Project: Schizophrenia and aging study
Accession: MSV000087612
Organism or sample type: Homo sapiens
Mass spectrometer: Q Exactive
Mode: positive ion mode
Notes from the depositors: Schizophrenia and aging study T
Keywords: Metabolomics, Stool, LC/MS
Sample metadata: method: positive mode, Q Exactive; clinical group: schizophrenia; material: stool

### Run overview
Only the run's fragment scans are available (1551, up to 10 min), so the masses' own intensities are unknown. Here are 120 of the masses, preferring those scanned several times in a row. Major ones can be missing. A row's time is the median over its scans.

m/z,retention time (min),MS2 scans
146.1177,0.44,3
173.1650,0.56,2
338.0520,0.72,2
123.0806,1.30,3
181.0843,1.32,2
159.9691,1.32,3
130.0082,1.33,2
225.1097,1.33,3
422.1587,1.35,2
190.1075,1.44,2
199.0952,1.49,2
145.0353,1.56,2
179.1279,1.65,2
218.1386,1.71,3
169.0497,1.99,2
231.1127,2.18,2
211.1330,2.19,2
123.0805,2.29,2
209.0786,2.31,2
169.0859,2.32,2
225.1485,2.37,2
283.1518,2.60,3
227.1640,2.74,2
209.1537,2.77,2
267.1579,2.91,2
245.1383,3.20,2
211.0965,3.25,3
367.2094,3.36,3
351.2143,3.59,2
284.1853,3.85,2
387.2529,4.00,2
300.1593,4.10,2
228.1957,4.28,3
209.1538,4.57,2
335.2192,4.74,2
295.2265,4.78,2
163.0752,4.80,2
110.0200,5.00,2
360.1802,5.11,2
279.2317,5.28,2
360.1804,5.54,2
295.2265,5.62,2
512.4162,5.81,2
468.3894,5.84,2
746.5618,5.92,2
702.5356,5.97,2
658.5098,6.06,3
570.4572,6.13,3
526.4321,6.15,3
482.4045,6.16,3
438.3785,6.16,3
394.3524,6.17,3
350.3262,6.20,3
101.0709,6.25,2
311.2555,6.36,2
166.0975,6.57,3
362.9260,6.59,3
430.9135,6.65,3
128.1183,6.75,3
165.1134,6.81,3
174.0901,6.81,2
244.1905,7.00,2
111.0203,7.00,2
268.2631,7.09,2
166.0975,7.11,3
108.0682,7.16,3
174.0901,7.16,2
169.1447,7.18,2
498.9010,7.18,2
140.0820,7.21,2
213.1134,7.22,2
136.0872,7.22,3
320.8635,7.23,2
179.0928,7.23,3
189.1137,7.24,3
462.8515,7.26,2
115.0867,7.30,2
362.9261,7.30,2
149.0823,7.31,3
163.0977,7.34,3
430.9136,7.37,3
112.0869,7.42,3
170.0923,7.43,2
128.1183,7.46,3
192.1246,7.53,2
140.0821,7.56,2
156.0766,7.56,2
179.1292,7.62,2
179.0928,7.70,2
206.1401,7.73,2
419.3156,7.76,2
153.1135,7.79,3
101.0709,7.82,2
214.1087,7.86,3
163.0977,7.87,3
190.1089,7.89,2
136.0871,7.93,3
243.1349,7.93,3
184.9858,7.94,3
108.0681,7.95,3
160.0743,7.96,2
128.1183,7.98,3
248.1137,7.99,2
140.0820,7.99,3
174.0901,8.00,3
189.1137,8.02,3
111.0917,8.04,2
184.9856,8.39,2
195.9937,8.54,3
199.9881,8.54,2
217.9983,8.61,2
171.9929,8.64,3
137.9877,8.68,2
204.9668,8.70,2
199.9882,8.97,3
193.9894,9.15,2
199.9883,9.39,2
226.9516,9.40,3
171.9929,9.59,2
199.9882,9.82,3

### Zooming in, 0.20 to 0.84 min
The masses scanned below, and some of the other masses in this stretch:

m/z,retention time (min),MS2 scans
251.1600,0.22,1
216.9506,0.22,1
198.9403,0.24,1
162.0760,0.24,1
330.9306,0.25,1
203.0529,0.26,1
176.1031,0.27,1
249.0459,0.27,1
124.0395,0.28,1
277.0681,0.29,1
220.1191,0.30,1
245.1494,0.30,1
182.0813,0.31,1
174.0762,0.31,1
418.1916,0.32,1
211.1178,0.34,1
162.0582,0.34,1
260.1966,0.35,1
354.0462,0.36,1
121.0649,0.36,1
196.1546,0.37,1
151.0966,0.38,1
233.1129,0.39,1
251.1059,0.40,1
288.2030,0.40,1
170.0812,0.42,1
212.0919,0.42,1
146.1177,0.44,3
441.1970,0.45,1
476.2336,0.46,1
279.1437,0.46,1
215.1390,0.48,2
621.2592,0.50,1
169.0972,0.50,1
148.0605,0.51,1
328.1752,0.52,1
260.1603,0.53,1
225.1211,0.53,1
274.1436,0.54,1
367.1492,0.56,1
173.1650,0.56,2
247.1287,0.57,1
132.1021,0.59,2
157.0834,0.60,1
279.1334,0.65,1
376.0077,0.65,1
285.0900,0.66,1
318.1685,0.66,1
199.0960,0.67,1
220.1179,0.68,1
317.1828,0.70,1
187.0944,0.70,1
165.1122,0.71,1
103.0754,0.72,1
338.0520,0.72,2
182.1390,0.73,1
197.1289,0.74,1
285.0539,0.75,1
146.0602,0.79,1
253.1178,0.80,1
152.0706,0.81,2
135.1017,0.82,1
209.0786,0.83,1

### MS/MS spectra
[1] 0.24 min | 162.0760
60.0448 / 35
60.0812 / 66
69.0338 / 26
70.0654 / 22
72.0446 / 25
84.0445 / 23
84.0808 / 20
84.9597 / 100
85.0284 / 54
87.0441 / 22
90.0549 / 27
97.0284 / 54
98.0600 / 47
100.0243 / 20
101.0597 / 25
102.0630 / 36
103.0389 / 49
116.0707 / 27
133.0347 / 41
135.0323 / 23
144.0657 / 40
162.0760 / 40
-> Likely formula C6H11NO4 ([M+H]+, ion C6H12NO4+).
Fragment ions: 162.0760 = C6H12NO4+ (precursor); 144.0657 = C6H10NO3+ loss of H2O; 116.0707 = C5H10NO2+ loss of CH2O2; 103.0389 = C4H7O3+ loss of C2H5NO; 101.0597 = C5H9O2+ loss of CH3NO2; 98.0600 = C5H8NO+ loss of CH2O2 + H2O; 97.0284 = C5H5O2+; 90.0549 = C3H8NO2+ loss of C3H4O2; 87.0441 = C4H7O2+ loss of C2H5NO2; 85.0284 = C4H5O2+ loss of C2H7NO2; 84.0808 = C5H10N+ loss of CH2O4; 84.0445 = C4H6NO+ loss of C2H6O3; 72.0446 = C3H6NO+ loss of C3H6O3; 70.0654 = C4H8N+ loss of C2H4O4; 69.0338 = C4H5O+ loss of C2H7NO3; 60.0812 = C3H10N+ loss of C3H2O4; 60.0448 = C2H6NO+ loss of C4H6O3
Possible structures (probability): 0.07 2-amino-6-(hydroxymethyl)oxane-3,4,5-triol, NC1OC(CO)C(O)C(O)C1O as [M+H-H2O]+; 0.04 4-amino-6,8-dioxabicyclo[3.2.1]octane-2,3-diol, NC1C2OCC(O2)C(O)C1O as [M+H]+; 0.89 other

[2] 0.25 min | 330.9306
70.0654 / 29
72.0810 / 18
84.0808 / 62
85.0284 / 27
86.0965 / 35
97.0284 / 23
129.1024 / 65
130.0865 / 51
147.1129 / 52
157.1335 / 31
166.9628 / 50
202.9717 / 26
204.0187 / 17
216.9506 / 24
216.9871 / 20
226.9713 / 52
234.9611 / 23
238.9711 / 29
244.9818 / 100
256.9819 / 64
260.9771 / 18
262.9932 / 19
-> Fragments with one fitting formula: 130.0865 C6H12NO2+, 129.1024 C6H13N2O+, 97.0284 C5H5O2+, 86.0965 C5H12N+, 85.0284 C4H5O2+, 84.0808 C5H10N+, 72.0810 C4H10N+, 70.0654 C4H8N+. Commonly read as 86.0965 (leucine or isoleucine immonium), 84.0808 (lysine or pipecolate immonium), 70.0654 (proline immonium), though other structures fit.

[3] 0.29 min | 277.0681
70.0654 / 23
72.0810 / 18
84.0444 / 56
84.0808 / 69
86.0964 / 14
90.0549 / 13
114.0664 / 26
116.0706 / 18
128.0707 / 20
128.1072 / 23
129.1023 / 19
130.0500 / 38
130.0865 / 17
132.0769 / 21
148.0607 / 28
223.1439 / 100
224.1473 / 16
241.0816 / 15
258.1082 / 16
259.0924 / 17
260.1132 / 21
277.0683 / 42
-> Fragments with one fitting formula: 148.0607 C5H10NO4+, 130.0865 C6H12NO2+, 130.0500 C5H8NO3+, 129.1023 C6H13N2O+, 128.1072 C7H14NO+, 128.0707 C6H10NO2+, 116.0706 C5H10NO2+, 114.0664 C4H8N3O+, 90.0549 C3H8NO2+, 86.0964 C5H12N+, 84.0808 C5H10N+, 84.0444 C4H6NO+, 72.0810 C4H10N+, 70.0654 C4H8N+. Commonly read as 84.0808 (lysine or pipecolate immonium), 84.0444 (glutamate or glutamine fragment), 70.0654 (proline immonium), though other structures fit.

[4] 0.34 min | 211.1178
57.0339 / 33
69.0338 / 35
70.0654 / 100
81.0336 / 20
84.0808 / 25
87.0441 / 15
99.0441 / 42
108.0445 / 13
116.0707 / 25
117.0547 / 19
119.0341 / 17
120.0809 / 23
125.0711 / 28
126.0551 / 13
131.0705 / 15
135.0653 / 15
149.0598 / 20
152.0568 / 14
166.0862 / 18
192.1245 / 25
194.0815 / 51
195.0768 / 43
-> Fragments with one fitting formula: 135.0653 C5H11O4+, 126.0551 C6H8NO2+, 125.0711 C6H9N2O+, 116.0707 C5H10NO2+, 108.0445 C6H6NO+, 84.0808 C5H10N+, 70.0654 C4H8N+. Commonly read as 84.0808 (lysine or pipecolate immonium), 70.0654 (proline immonium), though other structures fit.

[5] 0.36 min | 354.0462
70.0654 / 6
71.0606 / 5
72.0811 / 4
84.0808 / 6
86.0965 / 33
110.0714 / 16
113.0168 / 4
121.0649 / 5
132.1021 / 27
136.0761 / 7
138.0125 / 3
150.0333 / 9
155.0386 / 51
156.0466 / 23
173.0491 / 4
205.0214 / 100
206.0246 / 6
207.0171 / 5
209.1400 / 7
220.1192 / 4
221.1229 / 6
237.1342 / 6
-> Tentatively Famotidine sulfoxide, NC(N)=Nc1nc(CS(=O)CCC(N)=NS(N)(=O)=O)cs1 (C8H15N7O3S3, [M+H]+).
Fragment ions: 205.0214 = C5H9N4OS2+ loss of C3H7N3O2S; 156.0466 = C5H8N4S+•; 155.0386 = C5H7N4S+ loss of C3H9N3O3S2; 150.0333 = C3H8N3O2S+; 110.0714 = C5H8N3+; 71.0606 = C3H7N2+; 70.0654 = C4H8N+
Possible structures for C8H15N7O3S3 [M+H]+ (probability): 0.66 Famotidine sulfoxide, NC(N)=Nc1nc(CS(=O)CCC(N)=NS(N)(=O)=O)cs1; 0.34 other

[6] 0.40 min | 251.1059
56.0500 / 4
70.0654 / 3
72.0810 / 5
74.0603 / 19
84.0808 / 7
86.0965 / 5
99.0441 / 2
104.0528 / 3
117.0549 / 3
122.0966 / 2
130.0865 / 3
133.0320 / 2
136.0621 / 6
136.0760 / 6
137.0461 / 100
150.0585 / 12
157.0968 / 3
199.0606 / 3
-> The ion is C9H19N2O4S+.

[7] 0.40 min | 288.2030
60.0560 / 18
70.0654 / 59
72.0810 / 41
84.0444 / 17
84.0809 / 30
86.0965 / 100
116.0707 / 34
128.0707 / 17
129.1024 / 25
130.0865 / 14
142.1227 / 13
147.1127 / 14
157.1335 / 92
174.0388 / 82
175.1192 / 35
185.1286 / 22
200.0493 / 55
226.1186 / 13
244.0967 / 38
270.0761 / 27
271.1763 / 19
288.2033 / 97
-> Ion formula probably C12H26N5O3+.
Fragment ions: 288.2033 = C12H26N5O3+ (precursor); 271.1763 = C12H23N4O3+ loss of NH3; 185.1286 = C9H17N2O2+ loss of C3H9N3O; 175.1192 = C6H15N4O2+ loss of C6H11NO; 157.1335 = C8H17N2O+ loss of C4H9N3O2; 147.1127 = C6H15N2O2+ loss of C6H11N3O; 142.1227 = C8H16NO+ loss of C4H10N4O2; 130.0865 = C6H12NO2+ loss of C6H14N4O; 129.1024 = C6H13N2O+ loss of C6H13N3O2; 128.0707 = C6H10NO2+ loss of C6H16N4O; 116.0707 = C5H10NO2+ loss of C7H16N4O; 86.0965 = C5H12N+; 84.0809 = C5H10N+; 84.0444 = C4H6NO+; 72.0810 = C4H10N+; 70.0654 = C4H8N+
Possible structures for C12H25N5O3 [M+H]+ (probability): 0.19 LR dipeptide, CC(C)CC(N)C(=O)NC(CCCN=C(N)N)C(=O)O; 0.05 isoleucylarginine, CCC(C)C(N)C(=O)NC(CCCN=C(N)N)C(=O)O; 0.03 Arginylleucine, CC(C)CC(NC(=O)C(N)CCCNC(=N)N)C(=O)O; 0.73 other

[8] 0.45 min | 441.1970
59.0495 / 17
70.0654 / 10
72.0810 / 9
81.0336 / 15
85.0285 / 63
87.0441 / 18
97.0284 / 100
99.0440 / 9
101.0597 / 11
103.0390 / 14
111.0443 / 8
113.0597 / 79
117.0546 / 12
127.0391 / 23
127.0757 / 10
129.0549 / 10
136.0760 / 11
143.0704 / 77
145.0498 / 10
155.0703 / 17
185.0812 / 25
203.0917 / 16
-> Fragments with one fitting formula: 155.0703 C8H11O3+, 145.0498 C6H9O4+, 143.0704 C7H11O3+, 136.0760 C8H10NO+, 129.0549 C6H9O3+, 127.0757 C7H11O2+, 127.0391 C6H7O3+, 117.0546 C5H9O3+, 113.0597 C6H9O2+, 111.0443 C6H7O2+, 103.0390 C4H7O3+, 101.0597 C5H9O2+, 99.0440 C5H7O2+, 97.0284 C5H5O2+, 87.0441 C4H7O2+, 85.0285 C4H5O2+, 81.0336 C5H5O+, 72.0810 C4H10N+, 70.0654 C4H8N+, 59.0495 C3H7O+.

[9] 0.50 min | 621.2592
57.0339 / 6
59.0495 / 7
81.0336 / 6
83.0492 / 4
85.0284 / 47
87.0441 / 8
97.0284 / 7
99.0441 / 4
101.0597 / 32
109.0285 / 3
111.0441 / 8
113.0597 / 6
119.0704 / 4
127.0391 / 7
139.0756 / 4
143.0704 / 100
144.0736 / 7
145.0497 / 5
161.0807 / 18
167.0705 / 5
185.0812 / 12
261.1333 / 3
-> Ion formula probably C24H45O18+.
Fragment ions: 185.0812 = C9H13O4+; 167.0705 = C9H11O3+; 161.0807 = C7H13O4+; 145.0497 = C6H9O4+; 143.0704 = C7H11O3+; 127.0391 = C6H7O3+; 113.0597 = C6H9O2+; 111.0441 = C6H7O2+; 101.0597 = C5H9O2+; 99.0441 = C5H7O2+; 97.0284 = C5H5O2+; 87.0441 = C4H7O2+; 85.0284 = C4H5O2+; 83.0492 = C5H7O+; 81.0336 = C5H5O+; 59.0495 = C3H7O+; 57.0339 = C3H5O+

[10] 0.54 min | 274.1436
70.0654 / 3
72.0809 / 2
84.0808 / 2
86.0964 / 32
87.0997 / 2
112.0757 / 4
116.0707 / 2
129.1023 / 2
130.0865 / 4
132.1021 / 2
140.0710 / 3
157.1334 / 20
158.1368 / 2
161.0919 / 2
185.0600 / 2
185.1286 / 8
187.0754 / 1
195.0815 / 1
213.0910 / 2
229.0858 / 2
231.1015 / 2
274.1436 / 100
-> Ion formula probably C16H20NO3+. Another ion of the same compound would help confirm this.
Fragment ions: 274.1436 = C16H20NO3+ (precursor); 231.1015 = C14H15O3+ loss of C2H5N; 229.0858 = C14H13O3+ loss of C2H7N; 213.0910 = C14H13O2+ loss of C2H7NO; 185.0600 = C12H9O2+ loss of C4H11NO; 140.0710 = C7H10NO2+ loss of C9H10O; 132.1021 = C6H14NO2+ loss of C10H6O; 130.0865 = C6H12NO2+ loss of C10H8O; 116.0707 = C5H10NO2+ loss of C11H10O; 112.0757 = C6H10NO+ loss of C10H10O2; 86.0964 = C5H12N+ loss of C11H8O3; 84.0808 = C5H10N+ loss of C11H10O3; 72.0809 = C4H10N+; 70.0654 = C4H8N+

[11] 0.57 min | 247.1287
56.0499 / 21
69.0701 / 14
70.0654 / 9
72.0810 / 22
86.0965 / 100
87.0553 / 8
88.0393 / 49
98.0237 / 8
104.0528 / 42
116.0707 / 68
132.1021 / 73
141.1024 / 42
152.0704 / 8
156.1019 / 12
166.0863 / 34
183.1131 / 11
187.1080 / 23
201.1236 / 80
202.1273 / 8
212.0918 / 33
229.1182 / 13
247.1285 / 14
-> Tentatively Asp-Ile, CCC(C)C(NC(=O)C(N)CC(=O)O)C(=O)O or a related isomer (C10H18N2O5, [M+H]+). Class: Carboxylic acids and derivatives.
Fragment ions: 247.1285 = C10H19N2O5+ (precursor); 229.1182 = C10H17N2O4+ loss of H2O; 212.0918 = C10H14NO4+ loss of H2O + NH3; 201.1236 = C9H17N2O3+ loss of CH2O2; 187.1080 = C8H15N2O3+ loss of C2H4O2; 183.1131 = C9H15N2O2+ loss of CH2O2 + H2O; 166.0863 = C9H12NO2+; 156.1019 = C8H14NO2+ loss of C2H5NO3; 152.0704 = C8H10NO2+; 141.1024 = C7H13N2O+ loss of C3H6O4; 132.1021 = C6H14NO2+ loss of C4H5NO3; 116.0707 = C5H10NO2+ loss of C5H9NO3; 98.0237 = C4H4NO2+ loss of C6H15NO3; 88.0393 = C3H6NO2+ loss of C7H13NO3; 87.0553 = C3H7N2O+ loss of C7H12O4; 86.0965 = C5H12N+ loss of C5H7NO5; 72.0810 = C4H10N+ loss of C6H9NO5; 70.0654 = C4H8N+ loss of C6H11NO5; 69.0701 = C5H9+ loss of C5H10N2O5; 56.0499 = C3H6N+ loss of C7H13NO5

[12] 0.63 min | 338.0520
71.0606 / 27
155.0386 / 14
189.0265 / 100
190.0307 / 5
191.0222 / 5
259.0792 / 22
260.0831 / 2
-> [M+H]+ of C8H15N7O2S3: famotidine, NC(N)=Nc1nc(CSCCC(N)=NS(N)(=O)=O)cs1. Class: Azoles.
Fragment ions: 259.0792 = C8H15N6S2+ (piece *N=C(N)CCSCc1csc(N=C(N)N)n1); 189.0265 = C5H9N4S2+ (piece *SCc1csc(N=C(N)N)n1); 155.0386 = C5H7N4S+ (piece *Cc1csc(N=C(N)N)n1); 71.0606 = C3H7N2+
Possible structures for C8H15N7O2S3 [M+H]+ (probability): 0.95 famotidine, NC(N)=Nc1nc(CSCCC(N)=NS(N)(=O)=O)cs1; 0.05 other

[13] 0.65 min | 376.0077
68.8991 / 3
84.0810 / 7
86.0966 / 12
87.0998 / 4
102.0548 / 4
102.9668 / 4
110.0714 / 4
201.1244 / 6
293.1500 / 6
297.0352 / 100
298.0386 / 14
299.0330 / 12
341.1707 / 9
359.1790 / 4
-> Appears at about the same time as scan 12, and together they fit one molecule, C8H15N7O2S3, as [M+H]+ there and [M+K]+ here. [M+K]+ of C8H15N7O2S3, probably famotidine, NC(N)=Nc1nc(CSCCC(N)=NS(N)(=O)=O)cs1. Another ion of the same compound would help confirm this.
Fragment ions: 297.0352 = C8H14KN6S2+ loss of HNO2S; 102.9668 = C3H3S2+

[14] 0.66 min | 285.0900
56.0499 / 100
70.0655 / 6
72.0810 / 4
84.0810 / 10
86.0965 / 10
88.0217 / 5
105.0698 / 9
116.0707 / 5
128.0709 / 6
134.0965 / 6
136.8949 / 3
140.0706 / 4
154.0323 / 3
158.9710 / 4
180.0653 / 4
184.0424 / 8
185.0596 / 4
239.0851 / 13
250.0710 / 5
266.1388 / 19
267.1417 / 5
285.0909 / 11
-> Likely formula C12H16N2O4S ([M+H]+, ion C12H17N2O4S+).
Fragment ions: 285.0909 = C12H17N2O4S+ (precursor); 239.0851 = C11H15N2O2S+ loss of CH2O2; 184.0424 = C8H10NO2S+ loss of C4H7NO2; 134.0965 = C9H12N+ loss of C3H5NO4S; 128.0709 = C6H10NO2+ loss of C6H7NO2S; 116.0707 = C5H10NO2+ loss of C7H7NO2S; 105.0698 = C8H9+ loss of C4H8N2O4S; 88.0217 = C3H6NS+ loss of C9H11NO4; 86.0965 = C5H12N+ loss of C7H5NO4S; 84.0810 = C5H10N+; 72.0810 = C4H10N+; 70.0655 = C4H8N+; 56.0499 = C3H6N+
Possible structures for C12H16N2O4S [M+H]+ (probability): 0.22 CC(=O)Nc1ccc(O)c(SCCC(N)C(=O)O)c1 (in silico); 0.78 other

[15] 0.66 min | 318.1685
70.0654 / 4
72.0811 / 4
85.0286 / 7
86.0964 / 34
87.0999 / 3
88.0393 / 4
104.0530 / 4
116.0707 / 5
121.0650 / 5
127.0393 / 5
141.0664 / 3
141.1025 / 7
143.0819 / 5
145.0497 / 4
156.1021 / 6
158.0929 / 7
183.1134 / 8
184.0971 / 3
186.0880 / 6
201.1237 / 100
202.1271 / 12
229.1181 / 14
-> Fragments with one fitting formula: 158.0929 C6H12N3O2+, 156.1021 C8H14NO2+, 143.0819 C6H11N2O2+, 141.1025 C7H13N2O+, 127.0393 C6H7O3+, 116.0707 C5H10NO2+, 86.0964 C5H12N+, 85.0286 C4H5O2+. Commonly read as 86.0964 (leucine or isoleucine immonium), though other structures fit.

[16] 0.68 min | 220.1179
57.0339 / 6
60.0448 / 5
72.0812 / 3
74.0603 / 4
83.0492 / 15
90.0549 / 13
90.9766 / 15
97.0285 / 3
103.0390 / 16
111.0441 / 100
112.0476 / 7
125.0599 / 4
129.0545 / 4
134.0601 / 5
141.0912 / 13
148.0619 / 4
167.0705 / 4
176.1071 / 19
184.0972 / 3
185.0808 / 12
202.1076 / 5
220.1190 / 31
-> The ion is C9H18NO5+.
Fragment ions: 220.1190 = C9H18NO5+ (precursor); 202.1076 = C9H16NO4+ loss of H2O; 185.0808 = C9H13O4+ loss of H2O + NH3; 141.0912 = C8H13O2+ loss of CH5NO3; 129.0545 = C6H9O3+ loss of C3H9NO2; 111.0441 = C6H7O2+; 103.0390 = C4H7O3+ loss of C5H11NO2; 83.0492 = C5H7O+ loss of C4H11NO4; 57.0339 = C3H5O+ loss of C6H13NO4

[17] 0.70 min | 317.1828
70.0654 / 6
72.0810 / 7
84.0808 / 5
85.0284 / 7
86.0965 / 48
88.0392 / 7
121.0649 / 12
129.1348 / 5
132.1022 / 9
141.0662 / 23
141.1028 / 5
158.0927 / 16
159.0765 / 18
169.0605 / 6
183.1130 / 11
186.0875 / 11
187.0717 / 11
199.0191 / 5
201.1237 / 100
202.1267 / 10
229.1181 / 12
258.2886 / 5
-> Likely formula C13H24N4O5 ([M+H]+, ion C13H25N4O5+).
Fragment ions: 229.1181 = C10H17N2O4+ loss of C3H8N2O; 201.1237 = C9H17N2O3+ loss of C4H8N2O2; 187.0717 = C7H11N2O4+ loss of C6H14N2O; 186.0875 = C7H12N3O3+ loss of C6H13NO2; 183.1130 = C9H15N2O2+ loss of C4H10N2O3; 169.0605 = C7H9N2O3+ loss of C6H16N2O2; 159.0765 = C6H11N2O3+ loss of C7H14N2O2; 158.0927 = C6H12N3O2+ loss of C7H13NO3; 141.1028 = C7H13N2O+ loss of C6H12N2O4; 141.0662 = C6H9N2O2+ loss of C7H16N2O3; 132.1022 = C6H14NO2+ loss of C7H11N3O3; 121.0649 = C8H9O+ loss of C5H16N4O4; 88.0392 = C3H6NO2+; 86.0965 = C5H12N+; 85.0284 = C4H5O2+; 84.0808 = C5H10N+; 72.0810 = C4H10N+; 70.0654 = C4H8N+

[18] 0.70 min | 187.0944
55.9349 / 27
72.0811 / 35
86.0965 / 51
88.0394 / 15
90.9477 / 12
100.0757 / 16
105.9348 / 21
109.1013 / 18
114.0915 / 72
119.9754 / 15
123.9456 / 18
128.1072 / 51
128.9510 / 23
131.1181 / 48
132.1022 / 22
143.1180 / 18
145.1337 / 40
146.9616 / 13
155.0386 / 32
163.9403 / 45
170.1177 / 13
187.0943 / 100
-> Fragments with one fitting formula: 114.0915 C6H12NO+.

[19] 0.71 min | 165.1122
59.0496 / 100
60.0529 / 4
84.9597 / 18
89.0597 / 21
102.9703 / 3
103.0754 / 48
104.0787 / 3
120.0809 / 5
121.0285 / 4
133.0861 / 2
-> Tentatively Triethylene glycol monomethyl ether, COCCOCCOCCO (C7H16O4, [M+H]+).
Fragment ions: 103.0754 = C5H11O2+ loss of C2H6O2; 89.0597 = C4H9O2+ loss of C3H8O2; 59.0496 = C3H7O+ loss of C4H10O3
Possible structures for C7H16O4 [M+H]+ (probability): 0.70 Triethylene glycol monomethyl ether, COCCOCCOCCO; 0.04 1-[1-(1-methoxyethoxy)ethoxy]ethanol, COC(C)OC(C)OC(C)O; 0.26 other

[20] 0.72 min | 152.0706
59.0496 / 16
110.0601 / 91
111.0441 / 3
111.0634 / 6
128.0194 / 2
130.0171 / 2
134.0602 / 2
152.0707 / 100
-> The ion is C8H10NO2+.
Fragment ions: 152.0707 = C8H10NO2+ (precursor); 110.0601 = C6H8NO+ loss of C2H2O; 59.0496 = C3H7O+ loss of C5H3NO

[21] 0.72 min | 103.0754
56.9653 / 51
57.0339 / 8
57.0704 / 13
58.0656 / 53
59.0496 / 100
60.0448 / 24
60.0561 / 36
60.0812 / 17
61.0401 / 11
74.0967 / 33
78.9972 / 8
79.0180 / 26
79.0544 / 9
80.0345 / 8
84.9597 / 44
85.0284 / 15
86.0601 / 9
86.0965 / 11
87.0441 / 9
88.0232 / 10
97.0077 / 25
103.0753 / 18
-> Losses from the precursor: CH2O2 to 57.0704. Fragments with one fitting formula: 87.0441 C4H7O2+, 60.0448 C2H6NO+, 59.0496 C3H7O+, 58.0656 C3H8N+, 57.0704 C4H9+, 57.0339 C3H5O+.

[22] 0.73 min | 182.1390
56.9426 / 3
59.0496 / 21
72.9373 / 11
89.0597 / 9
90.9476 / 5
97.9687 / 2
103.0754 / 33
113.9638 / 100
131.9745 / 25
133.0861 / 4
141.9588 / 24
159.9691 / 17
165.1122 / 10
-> Appears at about the same time as scan 19, and together they fit one molecule, C7H16O4, as [M+H]+ there and [M+NH4]+ here. The ion is then C7H20NO4+.

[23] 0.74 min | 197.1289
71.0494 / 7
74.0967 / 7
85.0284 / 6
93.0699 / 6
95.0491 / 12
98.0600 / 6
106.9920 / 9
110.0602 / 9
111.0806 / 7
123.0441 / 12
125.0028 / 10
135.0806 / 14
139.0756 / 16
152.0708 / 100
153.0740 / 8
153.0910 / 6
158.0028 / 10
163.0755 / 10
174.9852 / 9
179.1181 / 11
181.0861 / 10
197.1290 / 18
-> The ion is C10H17N2O2+.
Fragment ions: 197.1290 = C10H17N2O2+ (precursor); 179.1181 = C10H15N2O+ loss of H2O; 153.0910 = C9H13O2+ loss of CH4N2; 152.0708 = C8H10NO2+ loss of C2H7N; 139.0756 = C8H11O2+ loss of C2H6N2; 135.0806 = C9H11O+ loss of CH6N2O; 123.0441 = C7H7O2+ loss of C3H10N2; 111.0806 = C7H11O+ loss of C3H6N2O; 110.0602 = C6H8NO+ loss of C4H9NO; 98.0600 = C5H8NO+ loss of C5H9NO; 95.0491 = C6H7O+ loss of C4H10N2O; 93.0699 = C7H9+ loss of C3H8N2O2; 85.0284 = C4H5O2+ loss of C6H12N2; 74.0967 = C4H12N+ loss of C6H5NO2; 71.0494 = C4H7O+ loss of C6H10N2O
Possible structures for C10H13NO2 [M+NH4]+ (probability): 0.11 phenacetin, CCOc1ccc(NC(C)=O)cc1; 0.89 other

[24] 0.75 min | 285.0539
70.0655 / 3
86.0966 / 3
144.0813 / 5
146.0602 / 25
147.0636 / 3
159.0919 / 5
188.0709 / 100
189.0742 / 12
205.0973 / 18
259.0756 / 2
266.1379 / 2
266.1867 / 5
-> Tentatively 3-(1H-indol-3-yl)-2-(sulfoamino)propanoic acid, O=C(O)C(Cc1c[nH]c2ccccc12)NS(=O)(=O)O (C11H12N2O5S, [M+H]+).
Fragment ions: 205.0973 = C11H13N2O2+ loss of SO3; 188.0709 = C11H10NO2+ loss of H3NO3S; 159.0919 = C10H11N2+ loss of CH2O5S; 146.0602 = C9H8NO+ loss of C2H5NO4S; 144.0813 = C10H10N+ loss of CH3NO5S
Possible structures for C11H12N2O5S [M+H]+ (probability): 0.70 3-(1H-indol-3-yl)-2-(sulfoamino)propanoic acid, O=C(O)C(Cc1c[nH]c2ccccc12)NS(=O)(=O)O; 0.30 other

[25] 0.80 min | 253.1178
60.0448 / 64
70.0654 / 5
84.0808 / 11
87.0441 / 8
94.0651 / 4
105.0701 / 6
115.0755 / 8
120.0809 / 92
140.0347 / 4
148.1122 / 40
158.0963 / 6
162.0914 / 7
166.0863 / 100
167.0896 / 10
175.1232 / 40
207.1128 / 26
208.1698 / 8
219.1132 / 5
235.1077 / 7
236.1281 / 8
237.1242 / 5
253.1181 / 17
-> Level 3: C12H16N2O4 | [M+H]+ | Ser-phe or isomer | NC(CO)C(=O)NC(Cc1ccccc1)C(=O)O.
Fragment ions: 253.1181 = C12H17N2O4+ (precursor); 235.1077 = C12H15N2O3+ loss of H2O; 207.1128 = C11H15N2O2+ loss of CH2O2; 166.0863 = C9H12NO2+ loss of C3H5NO2; 162.0914 = C10H12NO+ loss of C2H5NO3; 120.0809 = C8H10N+ loss of C4H7NO4; 105.0701 = C8H9+ loss of C4H8N2O4; 84.0808 = C5H10N+ loss of C7H7NO4; 70.0654 = C4H8N+ loss of C8H9NO4; 60.0448 = C2H6NO+ loss of C10H11NO3

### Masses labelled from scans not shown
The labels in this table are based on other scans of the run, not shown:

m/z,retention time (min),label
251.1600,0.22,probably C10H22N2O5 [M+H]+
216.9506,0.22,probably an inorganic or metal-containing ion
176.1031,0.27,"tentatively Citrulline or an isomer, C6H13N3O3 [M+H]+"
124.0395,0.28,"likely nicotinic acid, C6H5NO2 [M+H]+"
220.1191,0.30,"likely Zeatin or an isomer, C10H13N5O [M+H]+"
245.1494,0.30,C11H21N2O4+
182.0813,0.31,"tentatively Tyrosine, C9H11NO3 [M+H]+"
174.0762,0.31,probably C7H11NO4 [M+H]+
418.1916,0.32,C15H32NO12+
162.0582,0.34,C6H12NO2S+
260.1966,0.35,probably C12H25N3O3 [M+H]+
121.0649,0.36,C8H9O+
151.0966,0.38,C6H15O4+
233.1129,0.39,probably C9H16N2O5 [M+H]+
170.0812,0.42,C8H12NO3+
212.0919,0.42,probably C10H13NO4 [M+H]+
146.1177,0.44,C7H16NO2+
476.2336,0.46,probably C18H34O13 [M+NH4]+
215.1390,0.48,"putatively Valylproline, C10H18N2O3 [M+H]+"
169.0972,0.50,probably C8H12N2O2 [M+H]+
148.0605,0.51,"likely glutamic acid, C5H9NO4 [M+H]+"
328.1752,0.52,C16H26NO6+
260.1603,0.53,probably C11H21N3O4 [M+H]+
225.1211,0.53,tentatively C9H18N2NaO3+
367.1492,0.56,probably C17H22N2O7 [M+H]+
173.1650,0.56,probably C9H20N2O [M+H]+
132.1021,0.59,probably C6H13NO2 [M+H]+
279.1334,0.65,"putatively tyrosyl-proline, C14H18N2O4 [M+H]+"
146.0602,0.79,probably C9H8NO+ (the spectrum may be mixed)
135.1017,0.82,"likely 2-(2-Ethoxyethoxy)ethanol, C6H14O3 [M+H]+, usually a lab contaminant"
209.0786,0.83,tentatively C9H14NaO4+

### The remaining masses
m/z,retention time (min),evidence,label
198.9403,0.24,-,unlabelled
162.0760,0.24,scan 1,probably C6H11NO4 [M+H]+
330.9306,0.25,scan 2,unlabelled
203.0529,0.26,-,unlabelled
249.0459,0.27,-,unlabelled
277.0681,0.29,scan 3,unlabelled
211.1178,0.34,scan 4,unlabelled
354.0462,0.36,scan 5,"tentatively Famotidine sulfoxide, C8H15N7O3S3 [M+H]+"
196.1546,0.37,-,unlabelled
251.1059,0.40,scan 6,probably C9H19N2O4S+
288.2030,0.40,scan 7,tentatively C12H26N5O3+
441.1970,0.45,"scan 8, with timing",probably [M+H-H2O]+ of the molecule that gives 476.2336 (C18H34O13)
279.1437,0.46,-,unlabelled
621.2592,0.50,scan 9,tentatively C24H45O18+
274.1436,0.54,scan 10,tentatively C16H20NO3+
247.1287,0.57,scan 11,"tentatively Asp-Ile or an isomer, C10H18N2O5 [M+H]+"
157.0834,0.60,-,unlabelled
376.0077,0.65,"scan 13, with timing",probably [M+K]+ of the molecule that gives 338.0520 (famotidine)
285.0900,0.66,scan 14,probably C12H16N2O4S [M+H]+
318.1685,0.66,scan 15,unlabelled
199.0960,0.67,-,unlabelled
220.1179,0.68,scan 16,C9H18NO5+
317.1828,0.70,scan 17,probably C13H24N4O5 [M+H]+
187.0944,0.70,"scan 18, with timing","probably [M+Na]+ of the molecule that gives 165.1122 (tentatively Triethylene glycol monomethyl ether), usually a lab contaminant"
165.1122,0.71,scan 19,"tentatively Triethylene glycol monomethyl ether, C7H16O4 [M+H]+, usually a lab contaminant"
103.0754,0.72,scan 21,unlabelled
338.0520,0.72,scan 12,"famotidine, C8H15N7O2S3 [M+H]+"
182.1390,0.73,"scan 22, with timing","probably [M+NH4]+ of the molecule that gives 165.1122 (tentatively Triethylene glycol monomethyl ether), usually a lab contaminant"
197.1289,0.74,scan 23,C10H17N2O2+
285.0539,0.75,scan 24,"tentatively 3-(1H-indol-3-yl)-2-(sulfoamino)propanoic acid, C11H12N2O5S [M+H]+"
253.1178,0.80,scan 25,"tentatively Ser-phe or an isomer, C12H16N2O4 [M+H]+"
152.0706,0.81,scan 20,C8H10NO2+

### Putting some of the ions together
- At 0.46 min, 2 masses probably come from one molecule, C18H34O13: 476.2336 [M+NH4]+ and 441.1970 [M+H-H2O]+.
- At 0.71 min, 3 masses probably come from one molecule, tentatively Triethylene glycol monomethyl ether (C7H16O4), usually a lab contaminant: 165.1122 [M+H]+, 187.0944 [M+Na]+ and 182.1390 [M+NH4]+.
- At 0.72 min, 2 masses probably come from one molecule, famotidine (C8H15N7O2S3): 338.0520 [M+H]+ and 376.0077 [M+K]+.